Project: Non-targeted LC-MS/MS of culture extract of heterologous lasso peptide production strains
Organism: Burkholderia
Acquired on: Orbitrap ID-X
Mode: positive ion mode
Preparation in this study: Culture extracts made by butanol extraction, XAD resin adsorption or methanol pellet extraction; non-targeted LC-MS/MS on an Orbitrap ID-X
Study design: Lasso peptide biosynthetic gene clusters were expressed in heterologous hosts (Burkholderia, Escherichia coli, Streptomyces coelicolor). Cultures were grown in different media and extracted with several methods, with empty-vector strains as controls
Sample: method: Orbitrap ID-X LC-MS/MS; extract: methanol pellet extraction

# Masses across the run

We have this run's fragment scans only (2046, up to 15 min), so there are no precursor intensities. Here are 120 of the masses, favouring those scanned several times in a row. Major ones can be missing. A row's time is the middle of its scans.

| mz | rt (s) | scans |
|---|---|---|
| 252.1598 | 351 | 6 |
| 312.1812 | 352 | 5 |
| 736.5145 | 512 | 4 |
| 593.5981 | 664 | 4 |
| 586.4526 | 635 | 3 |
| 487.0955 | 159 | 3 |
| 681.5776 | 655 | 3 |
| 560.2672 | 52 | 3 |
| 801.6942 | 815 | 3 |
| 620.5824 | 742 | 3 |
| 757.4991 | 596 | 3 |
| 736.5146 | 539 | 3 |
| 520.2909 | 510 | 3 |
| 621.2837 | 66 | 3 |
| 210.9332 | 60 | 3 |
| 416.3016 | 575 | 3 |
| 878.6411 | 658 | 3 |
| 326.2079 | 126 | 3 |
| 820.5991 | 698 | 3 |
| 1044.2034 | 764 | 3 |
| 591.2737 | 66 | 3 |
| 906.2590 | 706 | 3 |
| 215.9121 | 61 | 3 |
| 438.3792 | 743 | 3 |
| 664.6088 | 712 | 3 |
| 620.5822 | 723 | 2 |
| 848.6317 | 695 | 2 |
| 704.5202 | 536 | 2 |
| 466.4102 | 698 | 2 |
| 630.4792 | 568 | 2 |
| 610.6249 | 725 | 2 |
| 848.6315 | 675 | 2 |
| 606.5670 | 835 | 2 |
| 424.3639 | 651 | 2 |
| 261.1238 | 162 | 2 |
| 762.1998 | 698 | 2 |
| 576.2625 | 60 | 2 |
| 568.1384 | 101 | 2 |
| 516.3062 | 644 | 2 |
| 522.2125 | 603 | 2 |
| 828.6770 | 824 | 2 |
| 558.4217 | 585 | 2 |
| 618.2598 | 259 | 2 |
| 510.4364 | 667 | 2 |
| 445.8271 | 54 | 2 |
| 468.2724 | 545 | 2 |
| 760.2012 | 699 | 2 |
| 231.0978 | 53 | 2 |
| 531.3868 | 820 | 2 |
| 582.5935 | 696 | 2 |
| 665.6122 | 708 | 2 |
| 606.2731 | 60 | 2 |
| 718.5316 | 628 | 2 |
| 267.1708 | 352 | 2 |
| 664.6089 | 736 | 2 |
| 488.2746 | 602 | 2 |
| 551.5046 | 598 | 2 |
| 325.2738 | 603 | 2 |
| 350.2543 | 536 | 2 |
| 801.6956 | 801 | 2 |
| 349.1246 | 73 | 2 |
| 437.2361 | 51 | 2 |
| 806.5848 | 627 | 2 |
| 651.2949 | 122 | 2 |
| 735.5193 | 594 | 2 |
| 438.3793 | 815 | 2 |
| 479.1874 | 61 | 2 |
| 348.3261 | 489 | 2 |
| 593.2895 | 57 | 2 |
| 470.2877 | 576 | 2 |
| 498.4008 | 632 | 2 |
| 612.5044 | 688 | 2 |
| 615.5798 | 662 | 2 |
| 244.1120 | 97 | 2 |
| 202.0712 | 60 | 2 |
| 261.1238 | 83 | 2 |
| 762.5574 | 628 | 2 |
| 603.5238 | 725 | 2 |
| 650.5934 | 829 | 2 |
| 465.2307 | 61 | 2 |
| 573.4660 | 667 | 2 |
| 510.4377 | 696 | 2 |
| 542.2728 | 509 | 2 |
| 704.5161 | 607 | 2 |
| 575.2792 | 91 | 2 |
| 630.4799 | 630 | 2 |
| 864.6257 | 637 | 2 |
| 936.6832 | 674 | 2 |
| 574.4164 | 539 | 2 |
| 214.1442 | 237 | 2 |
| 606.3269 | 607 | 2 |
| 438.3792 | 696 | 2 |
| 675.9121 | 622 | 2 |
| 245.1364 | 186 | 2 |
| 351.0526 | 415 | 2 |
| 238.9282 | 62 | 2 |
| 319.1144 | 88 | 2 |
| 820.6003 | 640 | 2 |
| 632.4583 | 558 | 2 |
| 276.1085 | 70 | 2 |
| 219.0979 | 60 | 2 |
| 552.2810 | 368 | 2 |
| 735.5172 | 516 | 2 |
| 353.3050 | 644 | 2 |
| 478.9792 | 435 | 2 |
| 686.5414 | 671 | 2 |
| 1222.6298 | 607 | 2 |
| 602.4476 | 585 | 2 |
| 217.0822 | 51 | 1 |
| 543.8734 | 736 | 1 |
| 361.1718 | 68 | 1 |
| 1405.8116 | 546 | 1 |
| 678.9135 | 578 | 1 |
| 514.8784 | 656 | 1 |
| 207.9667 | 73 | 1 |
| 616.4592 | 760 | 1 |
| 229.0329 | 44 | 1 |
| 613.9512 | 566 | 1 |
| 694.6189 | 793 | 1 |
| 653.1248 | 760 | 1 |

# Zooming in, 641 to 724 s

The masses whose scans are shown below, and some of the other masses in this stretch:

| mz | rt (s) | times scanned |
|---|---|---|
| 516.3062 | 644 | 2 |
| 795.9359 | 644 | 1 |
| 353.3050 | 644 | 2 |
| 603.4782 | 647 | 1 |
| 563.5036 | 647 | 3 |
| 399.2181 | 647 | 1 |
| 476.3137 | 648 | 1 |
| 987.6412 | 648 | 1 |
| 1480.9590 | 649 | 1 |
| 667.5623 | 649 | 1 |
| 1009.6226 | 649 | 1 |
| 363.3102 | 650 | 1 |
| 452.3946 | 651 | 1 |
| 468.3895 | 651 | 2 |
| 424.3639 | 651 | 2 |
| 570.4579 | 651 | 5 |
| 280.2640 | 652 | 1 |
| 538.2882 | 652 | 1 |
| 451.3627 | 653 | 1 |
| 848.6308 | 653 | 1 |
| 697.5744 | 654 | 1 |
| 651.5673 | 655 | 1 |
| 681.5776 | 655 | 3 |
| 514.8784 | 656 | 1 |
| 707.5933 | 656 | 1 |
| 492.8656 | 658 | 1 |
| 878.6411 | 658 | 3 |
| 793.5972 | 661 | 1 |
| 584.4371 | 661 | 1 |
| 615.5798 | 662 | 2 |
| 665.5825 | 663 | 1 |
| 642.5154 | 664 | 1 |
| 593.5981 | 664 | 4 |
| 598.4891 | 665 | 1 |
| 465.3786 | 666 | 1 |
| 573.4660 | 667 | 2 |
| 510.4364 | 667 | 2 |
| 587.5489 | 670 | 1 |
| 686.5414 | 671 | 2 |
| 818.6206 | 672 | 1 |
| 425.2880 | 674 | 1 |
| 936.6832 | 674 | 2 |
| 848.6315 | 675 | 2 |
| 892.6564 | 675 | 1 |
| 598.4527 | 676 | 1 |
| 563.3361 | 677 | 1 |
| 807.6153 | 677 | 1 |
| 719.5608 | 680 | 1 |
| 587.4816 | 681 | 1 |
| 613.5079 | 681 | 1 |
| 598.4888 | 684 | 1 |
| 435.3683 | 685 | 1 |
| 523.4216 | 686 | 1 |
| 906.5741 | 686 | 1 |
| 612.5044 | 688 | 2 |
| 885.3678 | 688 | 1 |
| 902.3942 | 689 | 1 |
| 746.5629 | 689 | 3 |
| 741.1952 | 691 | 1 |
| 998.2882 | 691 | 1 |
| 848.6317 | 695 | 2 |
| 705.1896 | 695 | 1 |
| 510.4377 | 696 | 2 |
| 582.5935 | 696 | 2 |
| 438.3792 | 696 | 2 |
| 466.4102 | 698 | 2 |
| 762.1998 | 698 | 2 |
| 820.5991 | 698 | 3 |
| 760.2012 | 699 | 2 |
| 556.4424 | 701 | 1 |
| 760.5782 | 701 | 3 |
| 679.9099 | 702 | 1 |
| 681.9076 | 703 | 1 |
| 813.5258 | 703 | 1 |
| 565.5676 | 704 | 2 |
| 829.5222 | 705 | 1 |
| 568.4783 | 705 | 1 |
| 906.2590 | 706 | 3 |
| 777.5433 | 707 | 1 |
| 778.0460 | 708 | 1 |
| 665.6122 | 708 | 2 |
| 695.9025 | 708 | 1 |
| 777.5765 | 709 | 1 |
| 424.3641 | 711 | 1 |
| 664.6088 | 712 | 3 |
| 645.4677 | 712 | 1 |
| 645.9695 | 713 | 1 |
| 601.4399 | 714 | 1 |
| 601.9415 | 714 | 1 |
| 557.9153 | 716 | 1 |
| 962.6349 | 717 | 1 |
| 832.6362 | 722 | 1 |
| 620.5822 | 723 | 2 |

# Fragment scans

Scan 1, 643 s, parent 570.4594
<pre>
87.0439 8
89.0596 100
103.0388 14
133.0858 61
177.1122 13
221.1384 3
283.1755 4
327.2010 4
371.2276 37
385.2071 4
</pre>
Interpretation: Ion C29H64NO9+, likely [M+NH4]+ of C29H60O9; structure open. Estimated probability 0.95.
Fragment ions:
m/z 371.2276 C16H35O9+ (C13H29N lost)
m/z 283.1755 C12H27O7+
m/z 177.1122 C8H17O4+
m/z 103.0388 C4H7O3+
m/z 89.0596 C4H9O2+
m/z 87.0439 C4H7O2+
Ranked candidates for C29H60O9 [M+NH4]+:
26% CCCCCCCCCCCC(C)OCCOCCOCCOCCOCCOCCOCCOCCO
14% CCCCCCCCCCCCCOCCOCCOCCOCCOCCOCCOCCOCCO
4% CCCCCCCCCCC(CC)OCCOCCOCCOCCOCCOCCOCCOCCO (in silico)
3% CCCCCCC(CCCCCC)OCCOCCOCCOCCOCCOCCOCCOCCO (in silico)
53% something else

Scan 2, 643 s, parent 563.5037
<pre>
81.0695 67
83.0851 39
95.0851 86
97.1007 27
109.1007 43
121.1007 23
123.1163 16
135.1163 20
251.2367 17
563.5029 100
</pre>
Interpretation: Composition C36H67O4+; not identified further. Estimated probability 0.99. Likely class: Glycerolipids.
Fragment ions:
m/z 563.5029 C36H67O4+ precursor
m/z 251.2367 C17H31O+
m/z 135.1163 C10H15+
m/z 123.1163 C9H15+
m/z 121.1007 C9H13+
m/z 109.1007 C8H13+
m/z 97.1007 C7H13+
m/z 95.0851 C7H11+
m/z 83.0851 C6H11+
m/z 81.0695 C6H9+

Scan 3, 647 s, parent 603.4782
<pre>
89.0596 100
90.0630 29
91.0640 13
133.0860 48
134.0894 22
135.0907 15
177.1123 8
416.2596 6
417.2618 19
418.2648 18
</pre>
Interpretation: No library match. No formula scored well. Small ions: 89.0596 C4H9O2+. Commonly read as 89.0596 (polyethylene glycol unit), though other structures fit.

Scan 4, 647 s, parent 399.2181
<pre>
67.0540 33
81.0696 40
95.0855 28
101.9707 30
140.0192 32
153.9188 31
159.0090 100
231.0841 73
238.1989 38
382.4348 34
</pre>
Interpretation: Tentative composition C19H36NaO5S+. This ion alone may not settle the call.

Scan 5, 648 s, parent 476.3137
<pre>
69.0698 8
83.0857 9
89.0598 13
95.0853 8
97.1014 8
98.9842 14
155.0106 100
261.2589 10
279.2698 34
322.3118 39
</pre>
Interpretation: Tentative composition C24H47NO6P+. This ion alone may not settle the call. Estimated probability 0.84.
Fragment ions:
m/z 155.0106 C3H8O5P+
m/z 98.9842 H4O4P+
m/z 97.1014 C7H13+
m/z 95.0853 C7H11+
m/z 83.0857 C6H11+
m/z 69.0698 C5H9+

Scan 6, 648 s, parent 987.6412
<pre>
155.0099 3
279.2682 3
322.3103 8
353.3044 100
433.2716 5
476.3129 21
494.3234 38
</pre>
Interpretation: Tentative composition C48H97N2O14P2+. Estimated probability 0.83. Likely class: Glycerophospholipids.
Fragment ions:
m/z 494.3234 C24H49NO7P+
m/z 476.3129 C24H47NO6P+
m/z 353.3044 C22H41O3+
m/z 322.3103 C21H40NO+

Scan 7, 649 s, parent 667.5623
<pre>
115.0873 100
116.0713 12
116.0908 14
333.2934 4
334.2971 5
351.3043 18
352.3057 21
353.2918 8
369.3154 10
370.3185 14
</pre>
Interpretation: Ion C39H75N2O6+, likely [M+H]+ of C39H74N2O6; structure open. Estimated probability 0.83. Likely class: Carboxylic acids and derivatives.
Fragment ions:
m/z 351.3043 C26H39+
m/z 116.0713 C5H10NO2+
m/z 115.0873 C5H11N2O+
Ranked candidates for C39H74N2O6 [M+H]+:
11% CCCCCCC=CCCCCCCCC(O)CC(=O)OC(CCCCCCCCCCCCC)CC(=O)NC(CCCN)C(=O)O (in silico)
89% something else

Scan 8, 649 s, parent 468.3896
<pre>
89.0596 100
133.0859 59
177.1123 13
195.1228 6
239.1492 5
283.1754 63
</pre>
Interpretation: Ion C24H54NO7+, likely [M+NH4]+ of C24H50O7; structure open. Estimated probability 0.84.
Fragment ions:
m/z 283.1754 C12H27O7+ (C12H27N lost)
m/z 239.1492 C10H23O6+
m/z 195.1228 C8H19O5+
Ranked candidates for C24H50O7 [M+NH4]+:
38% Hexaethylene glycol monododecyl ether, CCCCCCCCCCCCOCCOCCOCCOCCOCCOCCO
5% CCCCCCCCCCC(C)OCCOCCOCCOCCOCCOCCO (in silico)
57% something else

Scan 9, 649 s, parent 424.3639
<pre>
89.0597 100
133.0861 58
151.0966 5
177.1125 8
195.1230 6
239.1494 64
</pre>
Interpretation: [M+NH4]+ of C22H46O6; probably Laureth-5, CCCCCCCCCCCCOCCOCCOCCOCCOCCO or a near isomer. Estimated probability 0.78. Likely class: Organooxygen compounds.
Fragment ions:
m/z 239.1494 C10H23O6+ (C12H27N lost)
m/z 195.1230 C8H19O5+
m/z 151.0966 C6H15O4+
Ranked candidates for C22H46O6 [M+NH4]+:
27% Laureth-5, CCCCCCCCCCCCOCCOCCOCCOCCOCCO
17% CCCCCCCCCCC(C)OCCOCCOCCOCCOCCO
9% CCCCCCCCCC(CC)OCCOCCOCCOCCOCCO
4% CCCCCCCC(CCCC)OCCOCCOCCOCCOCCO
43% something else

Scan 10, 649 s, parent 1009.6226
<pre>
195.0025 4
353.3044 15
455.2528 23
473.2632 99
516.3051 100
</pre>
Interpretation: A weak lead: LPE 19:1, C24H48NO7P, [2M+Na]+. This ion alone may not settle the call. Estimated probability 0.65.
Fragment ions:
m/z 516.3051 C24H48NNaO7P+
m/z 195.0025 C3H9NaO6P+

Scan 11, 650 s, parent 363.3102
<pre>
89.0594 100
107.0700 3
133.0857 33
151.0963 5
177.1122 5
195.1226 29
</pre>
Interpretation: [M+H]+ of C20H42O5; a weak lead is 3,6,9,12-Tetraoxatetracosan-1-ol, CCCCCCCCCCCCOCCOCCOCCOCCO or something close to it. Estimated probability 0.50. Likely class: Organooxygen compounds.
Fragment ions:
m/z 195.1226 C8H19O5+ (C12H24 lost)
m/z 151.0963 C6H15O4+

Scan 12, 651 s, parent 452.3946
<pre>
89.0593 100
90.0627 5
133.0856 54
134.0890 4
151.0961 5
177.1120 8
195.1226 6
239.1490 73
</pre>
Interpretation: [M+NH4]+ of C24H50O6; probably CCCCCCCCCCCCCCOCCOCCOCCOCCOCCO or a near isomer. Estimated probability 0.75. Likely class: Organooxygen compounds.
Fragment ions:
m/z 239.1490 C10H23O6+
m/z 195.1226 C8H19O5+
m/z 151.0961 C6H15O4+

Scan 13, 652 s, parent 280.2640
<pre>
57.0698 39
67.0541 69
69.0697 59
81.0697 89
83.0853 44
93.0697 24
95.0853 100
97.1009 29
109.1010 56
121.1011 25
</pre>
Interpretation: Composition C18H34NO+; not identified further. Estimated probability 1.00. Likely class: Fatty Acyls.
Fragment ions:
m/z 121.1011 C9H13+ (C9H21NO lost)
m/z 109.1010 C8H13+ (C10H21NO lost)
m/z 97.1009 C7H13+ (C11H21NO lost)
m/z 95.0853 C7H11+ (C11H23NO lost)
m/z 93.0697 C7H9+ (C11H25NO lost)
m/z 83.0853 C6H11+ (C12H23NO lost)
m/z 81.0697 C6H9+ (C12H25NO lost)
m/z 69.0697 C5H9+
m/z 67.0541 C5H7+
m/z 57.0698 C4H9+

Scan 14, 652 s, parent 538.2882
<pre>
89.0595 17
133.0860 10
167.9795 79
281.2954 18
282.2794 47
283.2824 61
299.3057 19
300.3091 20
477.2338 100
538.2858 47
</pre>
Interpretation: Elutes with scan 10, and together they fit one molecule, C24H48NO7P, as [2M+Na]+ there and [M+2Na-H]+ here. Without that clue: Tentative composition C25H40N5O8+. The call may need more than this one scan. Estimated probability 0.51.
Fragment ions:
m/z 538.2858 C25H40N5O8+ precursor
m/z 477.2338 C23H33N4O7+ (C2H7NO lost)
m/z 282.2794 C18H36NO+
m/z 89.0595 C4H9O2+

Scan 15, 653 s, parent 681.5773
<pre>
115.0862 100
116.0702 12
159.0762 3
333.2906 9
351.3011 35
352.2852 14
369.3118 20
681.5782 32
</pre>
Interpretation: [M+H]+ of C40H76N2O6; a weak lead is CCCCCCCCCCCCCC(CC(=O)NC(CCCN)C(=O)O)OC(=O)CC(O)CCCCCCCC1CC1CCCCCC or something close to it. Estimated probability 0.52. Likely class: Carboxylic acids and derivatives.
Fragment ions:
m/z 681.5782 C40H77N2O6+ precursor
m/z 369.3118 C21H41N2O3+
m/z 352.2852 C21H38NO3+
m/z 351.3011 C21H39N2O2+
m/z 333.2906 C21H37N2O+
m/z 116.0702 C5H10NO2+
m/z 115.0862 C5H11N2O+
Ranked candidates for C40H76N2O6 [M+H]+:
19% CCCCCCCCCCCCCC(CC(=O)NC(CCCN)C(=O)O)OC(=O)CC(O)CCCCCCCC1CC1CCCCCC
19% CCCCCCCCCCCCCC(CC(=O)NC(CCCN)C(=O)O)OC(=O)C(O)CCCCCCCCC1CC1CCCCCC
62% something else

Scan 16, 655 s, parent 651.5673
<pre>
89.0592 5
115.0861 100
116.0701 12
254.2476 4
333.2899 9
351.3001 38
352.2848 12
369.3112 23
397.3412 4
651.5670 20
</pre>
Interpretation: Ion C39H75N2O5+, likely [M+H]+ of C39H74N2O5; structure open. Estimated probability 0.97. Likely class: Carboxylic acids and derivatives.
Fragment ions:
m/z 651.5670 C39H75N2O5+ precursor
m/z 397.3412 C23H45N2O3+
m/z 369.3112 C21H41N2O3+
m/z 352.2848 C21H38NO3+
m/z 351.3001 C21H39N2O2+
m/z 333.2899 C21H37N2O+
m/z 254.2476 C16H32NO+
m/z 116.0701 C5H10NO2+
m/z 115.0861 C5H11N2O+
Ranked candidates for C39H74N2O5 [M+H]+:
9% CCCCCCCCC=CCCCCCCCC(=O)OC(CCCCCCCCCCCCC)CC(=O)NC(CCCN)C(=O)O (in silico)
7% CCCCCCCCC=CCCCCCCCC(=O)OC(CCCCCCCC)CCCCCCC(=O)NC(CCCN)C(=O)O
84% something else

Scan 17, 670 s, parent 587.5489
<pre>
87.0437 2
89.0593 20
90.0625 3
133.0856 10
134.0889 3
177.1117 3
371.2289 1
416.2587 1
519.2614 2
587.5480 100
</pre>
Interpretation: [M+Na]+ of C36H72N2O2; a weak lead is N-[2-(hexadecanoylamino)ethyl]octadecanamide, CCCCCCCCCCCCCCCCCC(=O)NCCNC(=O)CCCCCCCCCCCCCCC or something close to it. This ion alone may not settle the call. Estimated probability 0.68.
Fragment ions:
m/z 587.5480 C36H72N2NaO2+ precursor
m/z 87.0437 C4H7O2+

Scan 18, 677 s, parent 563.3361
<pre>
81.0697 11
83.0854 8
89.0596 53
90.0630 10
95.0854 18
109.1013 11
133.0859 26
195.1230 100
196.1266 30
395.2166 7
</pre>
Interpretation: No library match. No formula scored well. Small ions: 109.1013 C8H13+, 95.0854 C7H11+, 89.0596 C4H9O2+, 83.0854 C6H11+, 81.0697 C6H9+. Commonly read as 89.0596 (polyethylene glycol unit), though other structures fit.

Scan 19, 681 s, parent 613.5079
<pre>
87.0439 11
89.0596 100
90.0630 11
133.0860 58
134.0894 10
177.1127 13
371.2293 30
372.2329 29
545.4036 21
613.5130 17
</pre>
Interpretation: Ion C32H70NO9+, likely [M+NH4]+ of C32H66O9; structure open. The selected precursor is its M+1 isotope peak. Estimated probability 0.87.

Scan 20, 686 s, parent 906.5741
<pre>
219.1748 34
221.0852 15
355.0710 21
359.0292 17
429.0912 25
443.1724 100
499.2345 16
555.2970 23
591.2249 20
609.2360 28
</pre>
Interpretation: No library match. No formula scored well.

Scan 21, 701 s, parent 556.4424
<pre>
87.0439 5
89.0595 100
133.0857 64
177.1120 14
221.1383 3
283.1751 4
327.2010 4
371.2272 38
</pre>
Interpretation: [M+NH4]+ of C28H58O9; probably Octaethylene glycol monododecyl ether, CCCCCCCCCCCCOCCOCCOCCOCCOCCOCCOCCOCCO or a near isomer. Estimated probability 0.71. Likely class: Organooxygen compounds.
Fragment ions:
m/z 371.2272 C16H35O9+ (C12H27N lost)
m/z 327.2010 C14H31O8+
m/z 177.1120 C8H17O4+
m/z 89.0595 C4H9O2+
m/z 87.0439 C4H7O2+

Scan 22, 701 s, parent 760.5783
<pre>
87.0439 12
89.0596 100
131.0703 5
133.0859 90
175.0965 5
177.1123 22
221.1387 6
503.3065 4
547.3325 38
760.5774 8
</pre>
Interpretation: Ion C38H82NO13+, likely [M+NH4]+ of C38H78O13; structure open. Estimated probability 0.81. Likely class: Organooxygen compounds.
Fragment ions:
m/z 760.5774 C38H82NO13+ precursor
m/z 547.3325 C24H51O13+
m/z 221.1387 C10H21O5+
m/z 177.1123 C8H17O4+
m/z 175.0965 C8H15O4+
m/z 131.0703 C6H11O3+
m/z 89.0596 C4H9O2+
m/z 87.0439 C4H7O2+
Ranked candidates for C38H78O13 [M+NH4]+:
36% CCCCCCCCCCCCCCOCCOCCOCCOCCOCCOCCOCCOCCOCCOCCOCCOCCO
3% CCCCCCCCCCCCC(C)OCCOCCOCCOCCOCCOCCOCCOCCOCCOCCOCCOCCO (in silico)
61% something else

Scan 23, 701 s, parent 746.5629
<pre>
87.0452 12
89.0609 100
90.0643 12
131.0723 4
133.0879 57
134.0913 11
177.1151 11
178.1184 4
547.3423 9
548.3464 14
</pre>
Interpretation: Tentative composition C37H80NO13+.

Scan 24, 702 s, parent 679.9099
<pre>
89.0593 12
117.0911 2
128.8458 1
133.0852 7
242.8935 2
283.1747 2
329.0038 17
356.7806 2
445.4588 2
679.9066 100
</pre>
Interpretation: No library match. No formula scored well. Small ions: 117.0911 C6H13O2+, 89.0593 C4H9O2+. Commonly read as 89.0593 (polyethylene glycol unit), though other structures fit.

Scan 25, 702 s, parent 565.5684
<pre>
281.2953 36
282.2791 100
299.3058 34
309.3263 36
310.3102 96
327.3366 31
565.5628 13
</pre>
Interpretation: [M+H]+ of C36H72N2O2; probably N-[2-(hexadecanoylamino)ethyl]octadecanamide, CCCCCCCCCCCCCCCCCC(=O)NCCNC(=O)CCCCCCCCCCCCCCC or a near isomer. Estimated probability 0.73. Likely class: Fatty Acyls.
Fragment ions:
m/z 565.5628 C36H73N2O2+ precursor
m/z 327.3366 C20H43N2O+
m/z 310.3102 C20H40NO+
m/z 309.3263 C20H41N2+
m/z 299.3058 C18H39N2O+
m/z 282.2791 C18H36NO+
m/z 281.2953 C18H37N2+

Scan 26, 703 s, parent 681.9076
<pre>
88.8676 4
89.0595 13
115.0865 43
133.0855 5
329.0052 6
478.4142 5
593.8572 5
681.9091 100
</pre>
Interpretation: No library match. No formula scored well. Small ions: 115.0865 C5H11N2O+, 89.0595 C4H9O2+. Commonly read as 89.0595 (polyethylene glycol unit), though other structures fit.

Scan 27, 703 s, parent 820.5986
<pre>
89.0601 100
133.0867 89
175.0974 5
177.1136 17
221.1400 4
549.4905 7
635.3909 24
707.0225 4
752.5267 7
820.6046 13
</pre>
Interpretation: Tentative composition C40H86NO15+. The call may need more than this one scan. Estimated probability 0.56.
Fragment ions:
m/z 820.6046 C40H86NO15+ precursor
m/z 175.0974 C8H15O4+
m/z 89.0601 C4H9O2+

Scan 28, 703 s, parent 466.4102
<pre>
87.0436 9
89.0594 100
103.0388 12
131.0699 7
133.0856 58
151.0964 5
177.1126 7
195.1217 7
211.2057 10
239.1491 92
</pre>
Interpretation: [M+NH4]+ of C25H52O6; a weak lead is CCCCCCCCCCCCCCCOCCOCCOCCOCCOCCO or something close to it. Estimated probability 0.52.
Fragment ions:
m/z 239.1491 C10H23O6+
m/z 211.2057 C14H27O+
m/z 195.1217 C8H19O5+
m/z 151.0964 C6H15O4+
m/z 131.0699 C6H11O3+
m/z 103.0388 C4H7O3+
m/z 87.0436 C4H7O2+

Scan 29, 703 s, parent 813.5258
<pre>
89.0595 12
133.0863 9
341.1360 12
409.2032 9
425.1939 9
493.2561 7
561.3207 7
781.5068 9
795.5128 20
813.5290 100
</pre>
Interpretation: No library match. No formula scored well. Mass differences fit H2O to 795.5128. Small ions: 89.0595 C4H9O2+. Commonly read as 89.0595 (polyethylene glycol unit), though other structures fit.

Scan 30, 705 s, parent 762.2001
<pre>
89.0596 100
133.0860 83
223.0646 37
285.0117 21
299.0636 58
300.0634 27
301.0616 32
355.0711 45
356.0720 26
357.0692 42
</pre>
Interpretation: Reads as siloxane background ion. A better scan would help confirm this. Estimated probability 0.93.

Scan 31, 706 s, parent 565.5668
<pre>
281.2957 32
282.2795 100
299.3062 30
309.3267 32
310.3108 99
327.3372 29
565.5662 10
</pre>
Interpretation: [M+H]+ of C36H72N2O2; probably N-[2-(hexadecanoylamino)ethyl]octadecanamide, CCCCCCCCCCCCCCCCCC(=O)NCCNC(=O)CCCCCCCCCCCCCCC or a near isomer. Estimated probability 0.73. Likely class: Fatty Acyls.
Fragment ions:
m/z 565.5662 C36H73N2O2+ precursor
m/z 327.3372 C20H43N2O+
m/z 310.3108 C20H40NO+
m/z 309.3267 C20H41N2+
m/z 299.3062 C18H39N2O+
m/z 282.2795 C18H36NO+
m/z 281.2957 C18H37N2+

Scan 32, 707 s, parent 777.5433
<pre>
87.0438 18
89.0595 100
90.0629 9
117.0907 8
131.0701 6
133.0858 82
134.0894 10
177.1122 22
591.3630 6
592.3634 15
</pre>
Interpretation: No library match. No formula scored well. Small ions: 131.0701 C6H11O3+, 117.0907 C6H13O2+, 89.0595 C4H9O2+, 87.0438 C4H7O2+. Commonly read as 89.0595 (polyethylene glycol unit), though other structures fit.

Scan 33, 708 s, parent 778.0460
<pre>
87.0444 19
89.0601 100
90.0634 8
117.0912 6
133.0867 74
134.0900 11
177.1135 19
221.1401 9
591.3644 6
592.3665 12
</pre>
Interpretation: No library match. No formula scored well. Small ions: 117.0912 C6H13O2+, 89.0601 C4H9O2+, 87.0444 C4H7O2+. Commonly read as 89.0601 (polyethylene glycol unit), though other structures fit.

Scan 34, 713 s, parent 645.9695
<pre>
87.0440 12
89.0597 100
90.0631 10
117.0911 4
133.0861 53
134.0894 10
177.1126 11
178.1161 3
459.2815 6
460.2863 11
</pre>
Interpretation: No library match. No formula scored well. Small ions: 89.0597 C4H9O2+, 87.0440 C4H7O2+. Commonly read as 89.0597 (polyethylene glycol unit), though other structures fit.

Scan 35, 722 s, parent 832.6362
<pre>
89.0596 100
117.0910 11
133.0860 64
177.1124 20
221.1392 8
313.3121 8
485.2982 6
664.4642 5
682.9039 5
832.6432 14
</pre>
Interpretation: Ion C42H90NO14+, likely [M+NH4]+ of C42H86O14; structure open. Estimated probability 0.93. Likely class: Organooxygen compounds.
Fragment ions:
m/z 832.6432 C42H90NO14+ precursor
m/z 221.1392 C10H21O5+
m/z 177.1124 C8H17O4+
m/z 117.0910 C6H13O2+
m/z 89.0596 C4H9O2+

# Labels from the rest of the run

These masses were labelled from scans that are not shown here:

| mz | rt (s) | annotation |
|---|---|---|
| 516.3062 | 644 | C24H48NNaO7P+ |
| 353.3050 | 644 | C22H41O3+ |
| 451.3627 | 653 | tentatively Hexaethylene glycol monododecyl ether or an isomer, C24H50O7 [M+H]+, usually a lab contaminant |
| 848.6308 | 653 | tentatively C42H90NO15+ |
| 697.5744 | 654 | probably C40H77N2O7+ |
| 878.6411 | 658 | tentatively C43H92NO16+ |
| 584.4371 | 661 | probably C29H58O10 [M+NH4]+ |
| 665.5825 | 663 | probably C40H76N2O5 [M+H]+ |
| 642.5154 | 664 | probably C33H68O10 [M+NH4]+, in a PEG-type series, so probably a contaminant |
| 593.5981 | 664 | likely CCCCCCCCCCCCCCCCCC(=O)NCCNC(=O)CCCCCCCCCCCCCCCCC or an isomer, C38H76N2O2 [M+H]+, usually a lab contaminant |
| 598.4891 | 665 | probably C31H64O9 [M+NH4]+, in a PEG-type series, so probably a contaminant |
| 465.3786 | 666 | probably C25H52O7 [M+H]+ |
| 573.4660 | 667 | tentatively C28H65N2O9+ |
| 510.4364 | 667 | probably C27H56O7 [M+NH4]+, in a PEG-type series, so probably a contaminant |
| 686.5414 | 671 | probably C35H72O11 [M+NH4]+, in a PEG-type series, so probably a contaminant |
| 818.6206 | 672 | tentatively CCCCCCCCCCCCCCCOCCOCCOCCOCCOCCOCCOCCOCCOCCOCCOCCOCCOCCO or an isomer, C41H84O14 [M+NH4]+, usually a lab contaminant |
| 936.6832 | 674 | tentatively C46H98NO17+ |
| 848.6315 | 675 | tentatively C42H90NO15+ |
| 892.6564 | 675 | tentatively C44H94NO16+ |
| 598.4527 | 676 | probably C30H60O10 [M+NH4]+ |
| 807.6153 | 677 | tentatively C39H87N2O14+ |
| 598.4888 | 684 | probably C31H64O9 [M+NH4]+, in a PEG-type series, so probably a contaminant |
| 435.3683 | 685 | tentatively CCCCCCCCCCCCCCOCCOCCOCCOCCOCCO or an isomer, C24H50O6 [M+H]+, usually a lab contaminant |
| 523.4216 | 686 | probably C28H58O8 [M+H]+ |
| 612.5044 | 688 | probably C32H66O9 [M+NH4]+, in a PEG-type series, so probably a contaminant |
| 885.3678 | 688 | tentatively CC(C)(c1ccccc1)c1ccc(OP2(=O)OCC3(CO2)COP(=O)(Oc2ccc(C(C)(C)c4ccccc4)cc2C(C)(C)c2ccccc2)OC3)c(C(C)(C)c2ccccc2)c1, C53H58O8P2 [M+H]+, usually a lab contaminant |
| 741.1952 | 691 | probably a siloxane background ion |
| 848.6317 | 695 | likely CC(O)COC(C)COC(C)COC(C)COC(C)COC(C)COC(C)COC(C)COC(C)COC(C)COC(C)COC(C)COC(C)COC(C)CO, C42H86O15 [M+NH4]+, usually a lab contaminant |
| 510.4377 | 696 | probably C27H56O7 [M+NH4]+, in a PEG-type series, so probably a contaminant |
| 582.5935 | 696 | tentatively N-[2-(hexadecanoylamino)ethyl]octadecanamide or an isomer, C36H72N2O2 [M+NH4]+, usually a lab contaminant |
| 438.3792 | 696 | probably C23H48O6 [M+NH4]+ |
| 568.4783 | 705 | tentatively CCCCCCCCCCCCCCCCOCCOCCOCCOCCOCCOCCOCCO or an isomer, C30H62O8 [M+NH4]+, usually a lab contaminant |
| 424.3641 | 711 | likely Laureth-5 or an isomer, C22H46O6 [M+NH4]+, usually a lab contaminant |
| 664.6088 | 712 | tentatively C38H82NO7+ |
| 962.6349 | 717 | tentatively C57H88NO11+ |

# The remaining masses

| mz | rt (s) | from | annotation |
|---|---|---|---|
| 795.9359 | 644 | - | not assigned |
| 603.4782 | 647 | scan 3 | not assigned |
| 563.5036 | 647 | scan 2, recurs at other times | C36H67O4+ (perhaps background, or a peak's tail) |
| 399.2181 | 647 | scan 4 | tentatively C19H36NaO5S+ |
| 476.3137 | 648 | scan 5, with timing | probably [M+H-H2O]+ of the molecule that gives 1009.6226 (tentatively LPE 19:1) |
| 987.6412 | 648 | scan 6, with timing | probably [2M+H]+ of the molecule that gives 1009.6226 (tentatively LPE 19:1) |
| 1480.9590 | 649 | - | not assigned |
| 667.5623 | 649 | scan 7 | probably C39H74N2O6 [M+H]+ |
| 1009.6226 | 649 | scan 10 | tentatively LPE 19:1, C24H48NO7P [2M+Na]+ |
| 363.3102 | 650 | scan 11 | tentatively 3,6,9,12-Tetraoxatetracosan-1-ol or an isomer, C20H42O5 [M+H]+, usually a lab contaminant |
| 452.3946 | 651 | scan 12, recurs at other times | likely CCCCCCCCCCCCCCOCCOCCOCCOCCOCCO or an isomer, C24H50O6 [M+NH4]+, usually a lab contaminant (perhaps background, or a peak's tail) |
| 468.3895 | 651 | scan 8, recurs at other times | probably C24H50O7 [M+NH4]+ (perhaps background, or a peak's tail) |
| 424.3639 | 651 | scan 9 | likely Laureth-5 or an isomer, C22H46O6 [M+NH4]+, usually a lab contaminant |
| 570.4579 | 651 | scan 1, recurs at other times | probably C29H60O9 [M+NH4]+ (perhaps background, or a peak's tail) |
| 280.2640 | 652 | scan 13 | C18H34NO+ |
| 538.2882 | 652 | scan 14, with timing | tentatively C25H40N5O8+, though it may just be [M+2Na-H]+ of the molecule that gives 1009.6226 (tentatively LPE 19:1) |
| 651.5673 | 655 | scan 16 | probably C39H74N2O5 [M+H]+ |
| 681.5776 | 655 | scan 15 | tentatively CCCCCCCCCCCCCC(CC(=O)NC(CCCN)C(=O)O)OC(=O)CC(O)CCCCCCCC1CC1CCCCCC or an isomer, C40H76N2O6 [M+H]+ |
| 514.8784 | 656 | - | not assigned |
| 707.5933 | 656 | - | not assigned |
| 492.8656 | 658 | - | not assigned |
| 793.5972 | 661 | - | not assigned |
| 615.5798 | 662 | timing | probably [M+Na]+ of the molecule that gives 593.5981 (C38H76N2O2), usually a lab contaminant |
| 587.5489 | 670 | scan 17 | tentatively N-[2-(hexadecanoylamino)ethyl]octadecanamide or an isomer, C36H72N2O2 [M+Na]+, usually a lab contaminant |
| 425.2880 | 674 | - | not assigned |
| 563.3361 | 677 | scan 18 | not assigned |
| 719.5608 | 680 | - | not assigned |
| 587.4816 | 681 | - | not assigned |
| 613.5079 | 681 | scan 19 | perhaps an isotope peak of C32H70NO9+ |
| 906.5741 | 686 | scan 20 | not assigned |
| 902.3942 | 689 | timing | probably [M+NH4]+ of the molecule that gives 885.3678 (C53H58O8P2), usually a lab contaminant |
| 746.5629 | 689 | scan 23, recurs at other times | tentatively C37H80NO13+ (perhaps background, or a peak's tail) |
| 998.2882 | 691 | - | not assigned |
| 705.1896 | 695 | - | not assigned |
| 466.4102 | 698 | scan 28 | tentatively CCCCCCCCCCCCCCCOCCOCCOCCOCCOCCO or an isomer, C25H52O6 [M+NH4]+, usually a lab contaminant |
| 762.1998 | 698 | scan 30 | probably a siloxane background ion |
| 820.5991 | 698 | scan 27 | tentatively C40H86NO15+ |
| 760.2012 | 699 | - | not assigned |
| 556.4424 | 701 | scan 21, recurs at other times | likely Octaethylene glycol monododecyl ether or an isomer, C28H58O9 [M+NH4]+, usually a lab contaminant (perhaps background, or a peak's tail) |
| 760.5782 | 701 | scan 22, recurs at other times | probably C38H78O13 [M+NH4]+ (perhaps background, or a peak's tail) |
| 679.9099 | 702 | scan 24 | not assigned |
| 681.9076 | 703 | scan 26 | not assigned |
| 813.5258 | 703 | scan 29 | not assigned |
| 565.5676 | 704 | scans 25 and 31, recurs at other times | likely N-[2-(hexadecanoylamino)ethyl]octadecanamide or an isomer, C36H72N2O2 [M+H]+, usually a lab contaminant (perhaps background, or a peak's tail) |
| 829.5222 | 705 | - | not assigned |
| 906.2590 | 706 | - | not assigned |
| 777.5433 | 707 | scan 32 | not assigned |
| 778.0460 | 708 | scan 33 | not assigned |
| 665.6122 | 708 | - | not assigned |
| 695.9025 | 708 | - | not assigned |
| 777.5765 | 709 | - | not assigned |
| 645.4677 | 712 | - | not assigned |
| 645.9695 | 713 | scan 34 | not assigned |
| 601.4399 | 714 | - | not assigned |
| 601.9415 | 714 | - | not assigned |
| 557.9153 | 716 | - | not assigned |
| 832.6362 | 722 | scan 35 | probably C42H86O14 [M+NH4]+ |
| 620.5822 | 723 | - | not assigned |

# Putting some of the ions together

- At 649 s, 3 masses probably come from one molecule, tentatively LPE 19:1 (C24H48NO7P): 1009.6226 [2M+Na]+, 476.3137 [M+H-H2O]+ and 987.6412 [2M+H]+.
- At 664 s, 2 masses probably come from one molecule, likely CCCCCCCCCCCCCCCCCC(=O)NCCNC(=O)CCCCCCCCCCCCCCCCC or an isomer (C38H76N2O2), usually a lab contaminant: 593.5981 [M+H]+ and 615.5798 [M+Na]+.
- At 688 s, 2 masses probably come from one molecule, tentatively CC(C)(c1ccccc1)c1ccc(OP2(=O)OCC3(CO2)COP(=O)(Oc2ccc(C(C)(C)c4ccccc4)cc2C(C)(C)c2ccccc2)OC3)c(C(C)(C)c2ccccc2)c1 (C53H58O8P2), usually a lab contaminant: 885.3678 [M+H]+ and 902.3942 [M+NH4]+.